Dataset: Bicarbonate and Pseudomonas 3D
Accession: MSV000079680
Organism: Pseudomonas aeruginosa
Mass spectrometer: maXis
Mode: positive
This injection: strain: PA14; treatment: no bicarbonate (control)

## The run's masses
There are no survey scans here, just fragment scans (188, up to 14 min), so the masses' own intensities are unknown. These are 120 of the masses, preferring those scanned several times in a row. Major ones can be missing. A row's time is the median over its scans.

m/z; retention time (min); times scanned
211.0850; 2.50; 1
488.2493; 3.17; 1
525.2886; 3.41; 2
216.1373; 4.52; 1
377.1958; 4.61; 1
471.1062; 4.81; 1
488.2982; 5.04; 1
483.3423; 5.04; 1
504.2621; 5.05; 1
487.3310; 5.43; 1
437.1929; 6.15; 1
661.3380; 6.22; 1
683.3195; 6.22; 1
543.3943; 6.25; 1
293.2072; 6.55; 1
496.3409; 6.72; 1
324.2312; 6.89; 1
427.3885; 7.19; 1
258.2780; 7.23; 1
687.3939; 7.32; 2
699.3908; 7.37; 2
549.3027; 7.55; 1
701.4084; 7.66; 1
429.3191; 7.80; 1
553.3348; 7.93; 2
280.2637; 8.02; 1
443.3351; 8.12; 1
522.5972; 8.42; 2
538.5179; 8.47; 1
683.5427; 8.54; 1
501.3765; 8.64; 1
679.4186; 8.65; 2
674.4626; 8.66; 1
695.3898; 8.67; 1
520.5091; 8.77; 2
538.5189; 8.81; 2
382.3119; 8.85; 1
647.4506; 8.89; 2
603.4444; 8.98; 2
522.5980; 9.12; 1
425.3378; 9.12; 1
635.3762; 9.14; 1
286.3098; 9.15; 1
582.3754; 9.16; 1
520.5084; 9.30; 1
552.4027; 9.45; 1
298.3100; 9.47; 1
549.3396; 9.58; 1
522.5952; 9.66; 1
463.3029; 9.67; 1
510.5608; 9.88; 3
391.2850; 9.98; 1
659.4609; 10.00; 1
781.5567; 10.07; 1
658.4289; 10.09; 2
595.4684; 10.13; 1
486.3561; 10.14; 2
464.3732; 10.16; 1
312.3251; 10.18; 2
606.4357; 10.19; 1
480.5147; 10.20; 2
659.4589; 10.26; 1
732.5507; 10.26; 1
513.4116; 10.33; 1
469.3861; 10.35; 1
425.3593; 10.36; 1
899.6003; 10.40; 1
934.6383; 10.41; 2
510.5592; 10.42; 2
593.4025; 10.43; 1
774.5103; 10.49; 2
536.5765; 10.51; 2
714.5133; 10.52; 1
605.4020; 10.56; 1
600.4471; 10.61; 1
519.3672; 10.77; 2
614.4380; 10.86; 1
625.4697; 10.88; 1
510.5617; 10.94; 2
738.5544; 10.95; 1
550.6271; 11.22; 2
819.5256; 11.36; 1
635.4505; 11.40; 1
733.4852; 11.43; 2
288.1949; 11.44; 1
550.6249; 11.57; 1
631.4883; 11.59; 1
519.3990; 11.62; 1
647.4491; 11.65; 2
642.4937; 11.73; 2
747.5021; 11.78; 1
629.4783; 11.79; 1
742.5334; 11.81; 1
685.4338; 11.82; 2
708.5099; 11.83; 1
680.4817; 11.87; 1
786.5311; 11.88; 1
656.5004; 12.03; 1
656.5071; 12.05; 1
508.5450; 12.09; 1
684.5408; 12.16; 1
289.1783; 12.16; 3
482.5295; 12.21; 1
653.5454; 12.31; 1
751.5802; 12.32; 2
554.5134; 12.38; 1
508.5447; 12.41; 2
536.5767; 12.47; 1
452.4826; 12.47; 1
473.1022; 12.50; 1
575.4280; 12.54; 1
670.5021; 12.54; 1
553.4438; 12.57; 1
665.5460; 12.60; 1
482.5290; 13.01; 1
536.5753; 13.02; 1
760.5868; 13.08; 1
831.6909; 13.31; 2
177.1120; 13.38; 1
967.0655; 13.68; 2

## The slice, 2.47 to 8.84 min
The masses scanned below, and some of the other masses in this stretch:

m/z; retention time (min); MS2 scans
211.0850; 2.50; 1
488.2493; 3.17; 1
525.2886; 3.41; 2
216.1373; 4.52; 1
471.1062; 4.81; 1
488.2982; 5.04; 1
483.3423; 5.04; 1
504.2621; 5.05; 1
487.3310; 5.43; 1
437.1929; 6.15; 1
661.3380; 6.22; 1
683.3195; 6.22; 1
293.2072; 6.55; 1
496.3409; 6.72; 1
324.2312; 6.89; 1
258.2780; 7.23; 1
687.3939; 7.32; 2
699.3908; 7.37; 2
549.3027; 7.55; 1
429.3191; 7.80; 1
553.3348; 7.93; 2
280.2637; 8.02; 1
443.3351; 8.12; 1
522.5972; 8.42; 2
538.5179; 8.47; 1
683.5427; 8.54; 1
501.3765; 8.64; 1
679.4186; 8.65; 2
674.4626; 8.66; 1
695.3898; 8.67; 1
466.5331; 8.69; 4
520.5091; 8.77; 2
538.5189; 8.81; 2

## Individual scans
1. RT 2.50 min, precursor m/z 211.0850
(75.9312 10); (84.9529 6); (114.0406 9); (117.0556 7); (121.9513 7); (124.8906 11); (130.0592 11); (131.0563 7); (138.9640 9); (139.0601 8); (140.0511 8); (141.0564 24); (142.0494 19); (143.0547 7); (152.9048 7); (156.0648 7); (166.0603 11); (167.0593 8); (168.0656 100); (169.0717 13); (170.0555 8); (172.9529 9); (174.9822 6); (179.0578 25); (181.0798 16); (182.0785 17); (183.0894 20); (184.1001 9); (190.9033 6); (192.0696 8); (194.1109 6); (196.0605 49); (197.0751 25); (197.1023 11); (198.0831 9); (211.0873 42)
Neutral losses: CO to 183.0894, CH4O to 179.0578. Composition C13H11N2O+; not identified further. A better scan would help confirm this. Much of the strong signal is not assigned to this ion.

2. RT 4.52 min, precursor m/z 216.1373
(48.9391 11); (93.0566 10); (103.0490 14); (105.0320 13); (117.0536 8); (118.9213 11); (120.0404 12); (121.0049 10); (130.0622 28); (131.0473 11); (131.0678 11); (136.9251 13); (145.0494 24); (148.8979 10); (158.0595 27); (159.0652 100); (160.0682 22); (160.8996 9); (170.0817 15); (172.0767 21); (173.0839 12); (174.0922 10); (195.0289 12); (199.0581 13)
Likely formula C14H17NO ([M+H]+, ion C14H18NO+). Much of the strong signal is not assigned to this ion.

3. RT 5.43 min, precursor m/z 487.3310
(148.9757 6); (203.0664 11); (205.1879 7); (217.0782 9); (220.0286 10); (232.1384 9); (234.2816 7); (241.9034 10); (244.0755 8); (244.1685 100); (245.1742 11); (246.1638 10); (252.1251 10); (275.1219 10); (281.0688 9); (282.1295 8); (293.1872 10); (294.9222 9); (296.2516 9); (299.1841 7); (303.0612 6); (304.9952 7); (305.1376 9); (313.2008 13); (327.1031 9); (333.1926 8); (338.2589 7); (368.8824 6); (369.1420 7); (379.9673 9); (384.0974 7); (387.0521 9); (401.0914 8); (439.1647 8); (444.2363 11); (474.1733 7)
Ion formula probably C32H43N2O2+. A better scan would help confirm this. Confidence 0.79.

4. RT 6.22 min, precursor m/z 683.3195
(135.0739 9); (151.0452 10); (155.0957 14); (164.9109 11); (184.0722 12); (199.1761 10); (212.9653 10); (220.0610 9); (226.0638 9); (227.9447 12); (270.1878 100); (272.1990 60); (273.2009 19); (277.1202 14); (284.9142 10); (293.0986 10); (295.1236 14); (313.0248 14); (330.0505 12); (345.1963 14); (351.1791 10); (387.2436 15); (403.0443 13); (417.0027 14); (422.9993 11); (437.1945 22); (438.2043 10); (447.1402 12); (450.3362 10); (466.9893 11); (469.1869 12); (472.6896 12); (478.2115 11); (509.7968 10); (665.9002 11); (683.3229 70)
Ion formula probably C39H48NaO9+. Another ion of the same compound would help confirm this.

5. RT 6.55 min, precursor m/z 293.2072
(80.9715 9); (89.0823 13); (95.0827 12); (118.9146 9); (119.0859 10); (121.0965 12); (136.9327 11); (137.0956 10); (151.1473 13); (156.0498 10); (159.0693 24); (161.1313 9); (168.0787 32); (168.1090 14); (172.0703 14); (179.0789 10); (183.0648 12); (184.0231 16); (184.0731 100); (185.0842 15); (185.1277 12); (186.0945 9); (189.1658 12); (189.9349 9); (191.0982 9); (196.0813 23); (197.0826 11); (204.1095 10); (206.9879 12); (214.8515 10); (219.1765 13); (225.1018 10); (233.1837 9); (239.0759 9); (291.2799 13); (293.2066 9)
By mass alone: 121.0965 C4H13N2O2+, 119.0859 C9H11+. Formula: undetermined. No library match.

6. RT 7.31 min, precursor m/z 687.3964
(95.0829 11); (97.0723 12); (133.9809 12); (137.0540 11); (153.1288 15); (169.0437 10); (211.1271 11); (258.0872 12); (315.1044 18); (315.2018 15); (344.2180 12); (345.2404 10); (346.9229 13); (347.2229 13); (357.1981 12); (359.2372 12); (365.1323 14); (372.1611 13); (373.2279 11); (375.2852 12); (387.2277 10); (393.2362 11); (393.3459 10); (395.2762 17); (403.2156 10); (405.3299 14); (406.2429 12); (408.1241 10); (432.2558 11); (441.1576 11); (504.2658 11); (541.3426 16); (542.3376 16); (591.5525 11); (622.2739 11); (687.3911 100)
Ion formula probably C33H60NaO13+. A better scan would help confirm this.

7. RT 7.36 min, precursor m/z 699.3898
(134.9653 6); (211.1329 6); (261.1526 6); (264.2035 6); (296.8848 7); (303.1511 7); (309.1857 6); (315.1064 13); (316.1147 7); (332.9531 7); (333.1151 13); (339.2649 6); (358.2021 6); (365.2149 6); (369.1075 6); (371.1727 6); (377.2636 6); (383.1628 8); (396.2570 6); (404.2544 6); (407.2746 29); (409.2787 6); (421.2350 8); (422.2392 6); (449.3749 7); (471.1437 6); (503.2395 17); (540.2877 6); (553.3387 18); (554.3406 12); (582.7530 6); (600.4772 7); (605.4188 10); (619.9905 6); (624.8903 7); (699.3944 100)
Likely formula C34H60O13 ([M+Na]+, ion C34H60NaO13+). Confidence 0.90. Likely class: Fatty Acyls. A better scan would help confirm this.
Ranked candidates for C34H60O13 [M+Na]+:
- CCCCCCCC=CC(CC(=O)O)OC(=O)CC(CCCCCCC)OC1OC(C)C(O)C(O)C1OC1OC(C)C(O)C(O)C1O (in silico) 0.10
- not listed 0.90

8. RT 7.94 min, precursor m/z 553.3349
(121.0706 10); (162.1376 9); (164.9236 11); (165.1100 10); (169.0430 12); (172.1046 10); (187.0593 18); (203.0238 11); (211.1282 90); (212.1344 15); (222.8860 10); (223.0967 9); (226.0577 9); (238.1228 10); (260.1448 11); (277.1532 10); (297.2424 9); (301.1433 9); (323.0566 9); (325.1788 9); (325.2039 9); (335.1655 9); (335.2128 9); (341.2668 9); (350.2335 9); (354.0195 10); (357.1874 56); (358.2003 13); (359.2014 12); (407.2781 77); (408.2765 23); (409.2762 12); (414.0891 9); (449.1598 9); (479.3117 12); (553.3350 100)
Neutral losses: C6H10O4 to 407.2781. Composition C28H50NaO9+; not identified further. A better scan would help confirm this.

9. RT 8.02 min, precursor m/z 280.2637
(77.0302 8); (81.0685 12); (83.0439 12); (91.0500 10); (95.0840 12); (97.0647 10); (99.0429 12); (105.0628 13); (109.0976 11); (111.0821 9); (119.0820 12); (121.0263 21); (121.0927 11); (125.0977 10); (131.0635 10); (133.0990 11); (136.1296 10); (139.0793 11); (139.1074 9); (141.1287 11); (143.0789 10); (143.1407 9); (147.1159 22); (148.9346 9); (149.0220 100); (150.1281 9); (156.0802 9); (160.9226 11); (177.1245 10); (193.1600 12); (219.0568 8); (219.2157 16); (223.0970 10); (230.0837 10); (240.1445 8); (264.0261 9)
Ion formula probably C18H34NO+. Much of the strong signal is not assigned to this ion.

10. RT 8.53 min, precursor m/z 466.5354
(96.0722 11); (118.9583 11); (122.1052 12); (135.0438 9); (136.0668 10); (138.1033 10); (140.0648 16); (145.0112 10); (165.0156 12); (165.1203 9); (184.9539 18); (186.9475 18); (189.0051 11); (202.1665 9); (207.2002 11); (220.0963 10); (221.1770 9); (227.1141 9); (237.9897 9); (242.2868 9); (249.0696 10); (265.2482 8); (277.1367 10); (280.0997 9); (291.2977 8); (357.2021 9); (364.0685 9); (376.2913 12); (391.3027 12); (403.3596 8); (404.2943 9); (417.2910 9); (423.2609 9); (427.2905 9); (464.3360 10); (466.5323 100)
Ion formula probably C32H68N+. A better scan would help confirm this. Much of the strong signal is not assigned to this ion.

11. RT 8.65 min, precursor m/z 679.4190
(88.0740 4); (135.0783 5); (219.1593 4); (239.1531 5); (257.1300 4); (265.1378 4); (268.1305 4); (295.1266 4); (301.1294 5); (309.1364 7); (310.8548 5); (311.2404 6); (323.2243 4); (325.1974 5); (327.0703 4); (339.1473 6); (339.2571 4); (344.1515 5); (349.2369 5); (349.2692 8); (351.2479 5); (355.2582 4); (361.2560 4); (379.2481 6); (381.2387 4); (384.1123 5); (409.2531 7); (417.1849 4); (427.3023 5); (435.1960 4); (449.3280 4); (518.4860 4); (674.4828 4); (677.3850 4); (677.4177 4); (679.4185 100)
Likely CC(C)(C)c1cc(CCC(=O)OCC(CO)(CO)COC(=O)CCc2cc(C(C)(C)C)c(O)c(C(C)(C)C)c2)cc(C(C)(C)C)c1O (C39H60O8, [M+Na]+). Confidence 0.72. Likely class: Benzene and substituted derivatives. Another ion of the same compound would help confirm this.

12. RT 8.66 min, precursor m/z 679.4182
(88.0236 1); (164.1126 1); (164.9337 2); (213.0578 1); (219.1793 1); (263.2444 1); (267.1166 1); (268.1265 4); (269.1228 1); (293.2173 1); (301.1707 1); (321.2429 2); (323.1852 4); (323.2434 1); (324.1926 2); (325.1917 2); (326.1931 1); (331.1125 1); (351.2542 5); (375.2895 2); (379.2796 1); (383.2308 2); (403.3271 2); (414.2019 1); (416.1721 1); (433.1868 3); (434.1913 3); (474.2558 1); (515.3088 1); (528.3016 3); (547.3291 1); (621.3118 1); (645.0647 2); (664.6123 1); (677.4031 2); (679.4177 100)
Likely CC(C)(C)c1cc(CCC(=O)OCC(CO)(CO)COC(=O)CCc2cc(C(C)(C)C)c(O)c(C(C)(C)C)c2)cc(C(C)(C)C)c1O (C39H60O8, [M+Na]+). Confidence 0.72. Likely class: Benzene and substituted derivatives. Another ion of the same compound would help confirm this.

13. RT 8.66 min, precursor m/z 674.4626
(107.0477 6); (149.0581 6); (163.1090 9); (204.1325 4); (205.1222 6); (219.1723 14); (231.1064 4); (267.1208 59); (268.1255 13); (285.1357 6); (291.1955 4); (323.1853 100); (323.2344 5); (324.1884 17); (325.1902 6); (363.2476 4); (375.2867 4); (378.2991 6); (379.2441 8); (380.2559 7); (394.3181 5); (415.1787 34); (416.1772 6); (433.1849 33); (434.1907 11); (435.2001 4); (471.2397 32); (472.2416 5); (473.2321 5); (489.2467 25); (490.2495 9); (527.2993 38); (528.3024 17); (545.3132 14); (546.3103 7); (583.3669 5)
Elutes with scan 11, and together they fit one molecule, C39H60O8, as [M+Na]+ there and [M+NH4]+ here. Likely CC(C)(C)c1cc(CCC(=O)OCC(CO)(CO)COC(=O)CCc2cc(C(C)(C)C)c(O)c(C(C)(C)C)c2)cc(C(C)(C)C)c1O (C39H60O8, [M+NH4]+). Confidence 0.73. Likely class: Benzene and substituted derivatives.
Ranked candidates for C39H60O8 [M+NH4]+:
- CC(C)(C)c1cc(CCC(=O)OCC(CO)(CO)COC(=O)CCc2cc(C(C)(C)C)c(O)c(C(C)(C)C)c2)cc(C(C)(C)C)c1O 0.73
- not listed 0.27

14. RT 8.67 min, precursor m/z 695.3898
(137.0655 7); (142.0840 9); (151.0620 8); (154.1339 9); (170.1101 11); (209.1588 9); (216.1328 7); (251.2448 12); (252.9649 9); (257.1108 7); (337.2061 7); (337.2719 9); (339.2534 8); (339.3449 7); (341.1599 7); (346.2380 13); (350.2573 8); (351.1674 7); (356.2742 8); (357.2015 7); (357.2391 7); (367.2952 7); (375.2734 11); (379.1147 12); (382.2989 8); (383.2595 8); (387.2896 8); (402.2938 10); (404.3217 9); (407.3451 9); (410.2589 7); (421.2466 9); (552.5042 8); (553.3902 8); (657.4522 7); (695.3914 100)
Elutes with scan 11, and the two masses fit one molecule, C39H60O8, as [M+Na]+ there and [M+K]+ here. The ion is then C39H60KO8+.

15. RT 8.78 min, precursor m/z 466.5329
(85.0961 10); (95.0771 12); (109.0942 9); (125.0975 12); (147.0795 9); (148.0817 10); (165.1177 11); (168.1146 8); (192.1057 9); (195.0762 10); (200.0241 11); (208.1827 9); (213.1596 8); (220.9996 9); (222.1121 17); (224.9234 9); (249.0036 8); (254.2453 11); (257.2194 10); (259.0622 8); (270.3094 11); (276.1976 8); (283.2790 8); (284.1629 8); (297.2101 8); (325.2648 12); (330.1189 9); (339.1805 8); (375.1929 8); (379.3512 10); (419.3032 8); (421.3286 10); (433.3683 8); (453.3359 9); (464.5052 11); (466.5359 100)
Ion formula probably C32H68N+. A better scan would help confirm this. Much of the strong signal is not assigned to this ion.

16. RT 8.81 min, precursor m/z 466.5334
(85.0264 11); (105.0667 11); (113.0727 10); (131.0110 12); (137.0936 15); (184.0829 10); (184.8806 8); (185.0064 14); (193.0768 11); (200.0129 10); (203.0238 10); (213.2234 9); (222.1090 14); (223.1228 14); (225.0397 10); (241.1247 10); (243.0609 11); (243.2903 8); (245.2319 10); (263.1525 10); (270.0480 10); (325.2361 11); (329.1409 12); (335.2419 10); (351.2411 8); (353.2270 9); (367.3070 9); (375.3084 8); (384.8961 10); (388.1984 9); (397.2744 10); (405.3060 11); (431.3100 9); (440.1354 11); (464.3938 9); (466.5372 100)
Ion formula probably C32H68N+. A better scan would help confirm this. Much of the strong signal is not assigned to this ion.

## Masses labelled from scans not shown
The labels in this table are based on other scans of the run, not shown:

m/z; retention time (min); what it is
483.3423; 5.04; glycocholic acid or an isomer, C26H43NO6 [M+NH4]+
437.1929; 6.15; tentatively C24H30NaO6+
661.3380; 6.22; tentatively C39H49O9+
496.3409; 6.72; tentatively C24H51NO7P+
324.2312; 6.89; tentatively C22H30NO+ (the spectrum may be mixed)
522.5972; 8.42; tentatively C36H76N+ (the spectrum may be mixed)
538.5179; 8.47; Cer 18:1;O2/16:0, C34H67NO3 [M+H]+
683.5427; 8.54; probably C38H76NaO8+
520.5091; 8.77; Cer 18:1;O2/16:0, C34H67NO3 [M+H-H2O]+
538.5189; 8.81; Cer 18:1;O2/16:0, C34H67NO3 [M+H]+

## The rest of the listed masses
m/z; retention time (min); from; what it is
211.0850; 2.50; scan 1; probably C13H11N2O+ (the spectrum may be mixed)
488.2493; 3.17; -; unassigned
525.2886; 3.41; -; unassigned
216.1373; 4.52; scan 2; probably C14H17NO [M+H]+ (the spectrum may be mixed)
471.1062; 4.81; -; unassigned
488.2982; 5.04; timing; probably [M+Na]+ of the molecule that gives 483.3423 (glycocholic acid or an isomer)
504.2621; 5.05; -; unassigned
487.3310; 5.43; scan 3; tentatively C32H43N2O2+
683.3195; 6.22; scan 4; tentatively C39H48NaO9+
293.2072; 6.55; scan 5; unassigned
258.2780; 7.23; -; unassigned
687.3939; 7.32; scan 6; tentatively C33H60NaO13+
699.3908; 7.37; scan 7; probably C34H60O13 [M+Na]+
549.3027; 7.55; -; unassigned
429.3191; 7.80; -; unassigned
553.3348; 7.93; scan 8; probably C28H50NaO9+
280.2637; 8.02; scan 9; tentatively C18H34NO+ (the spectrum may be mixed)
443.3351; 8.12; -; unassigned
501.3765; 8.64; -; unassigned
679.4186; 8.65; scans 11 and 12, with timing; probably [M+Na]+ of the molecule that gives 674.4626 (C39H60O8), usually a lab contaminant
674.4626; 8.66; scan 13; likely CC(C)(C)c1cc(CCC(=O)OCC(CO)(CO)COC(=O)CCc2cc(C(C)(C)C)c(O)c(C(C)(C)C)c2)cc(C(C)(C)C)c1O, C39H60O8 [M+NH4]+, usually a lab contaminant
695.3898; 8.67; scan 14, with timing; probably [M+K]+ of the molecule that gives 674.4626 (C39H60O8), usually a lab contaminant
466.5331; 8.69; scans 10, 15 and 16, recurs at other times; tentatively C32H68N+ (the spectrum may be mixed) (perhaps background, or a peak's tail)

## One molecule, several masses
- At 5.04 min, 2 masses probably come from one molecule, glycocholic acid or an isomer (C26H43NO6): 483.3423 [M+NH4]+ and 488.2982 [M+Na]+.
- At 8.66 min, 3 masses probably come from one molecule, likely CC(C)(C)c1cc(CCC(=O)OCC(CO)(CO)COC(=O)CCc2cc(C(C)(C)C)c(O)c(C(C)(C)C)c2)cc(C(C)(C)C)c1O (C39H60O8), usually a lab contaminant: 674.4626 [M+NH4]+, 679.4186 [M+Na]+ and 695.3898 [M+K]+.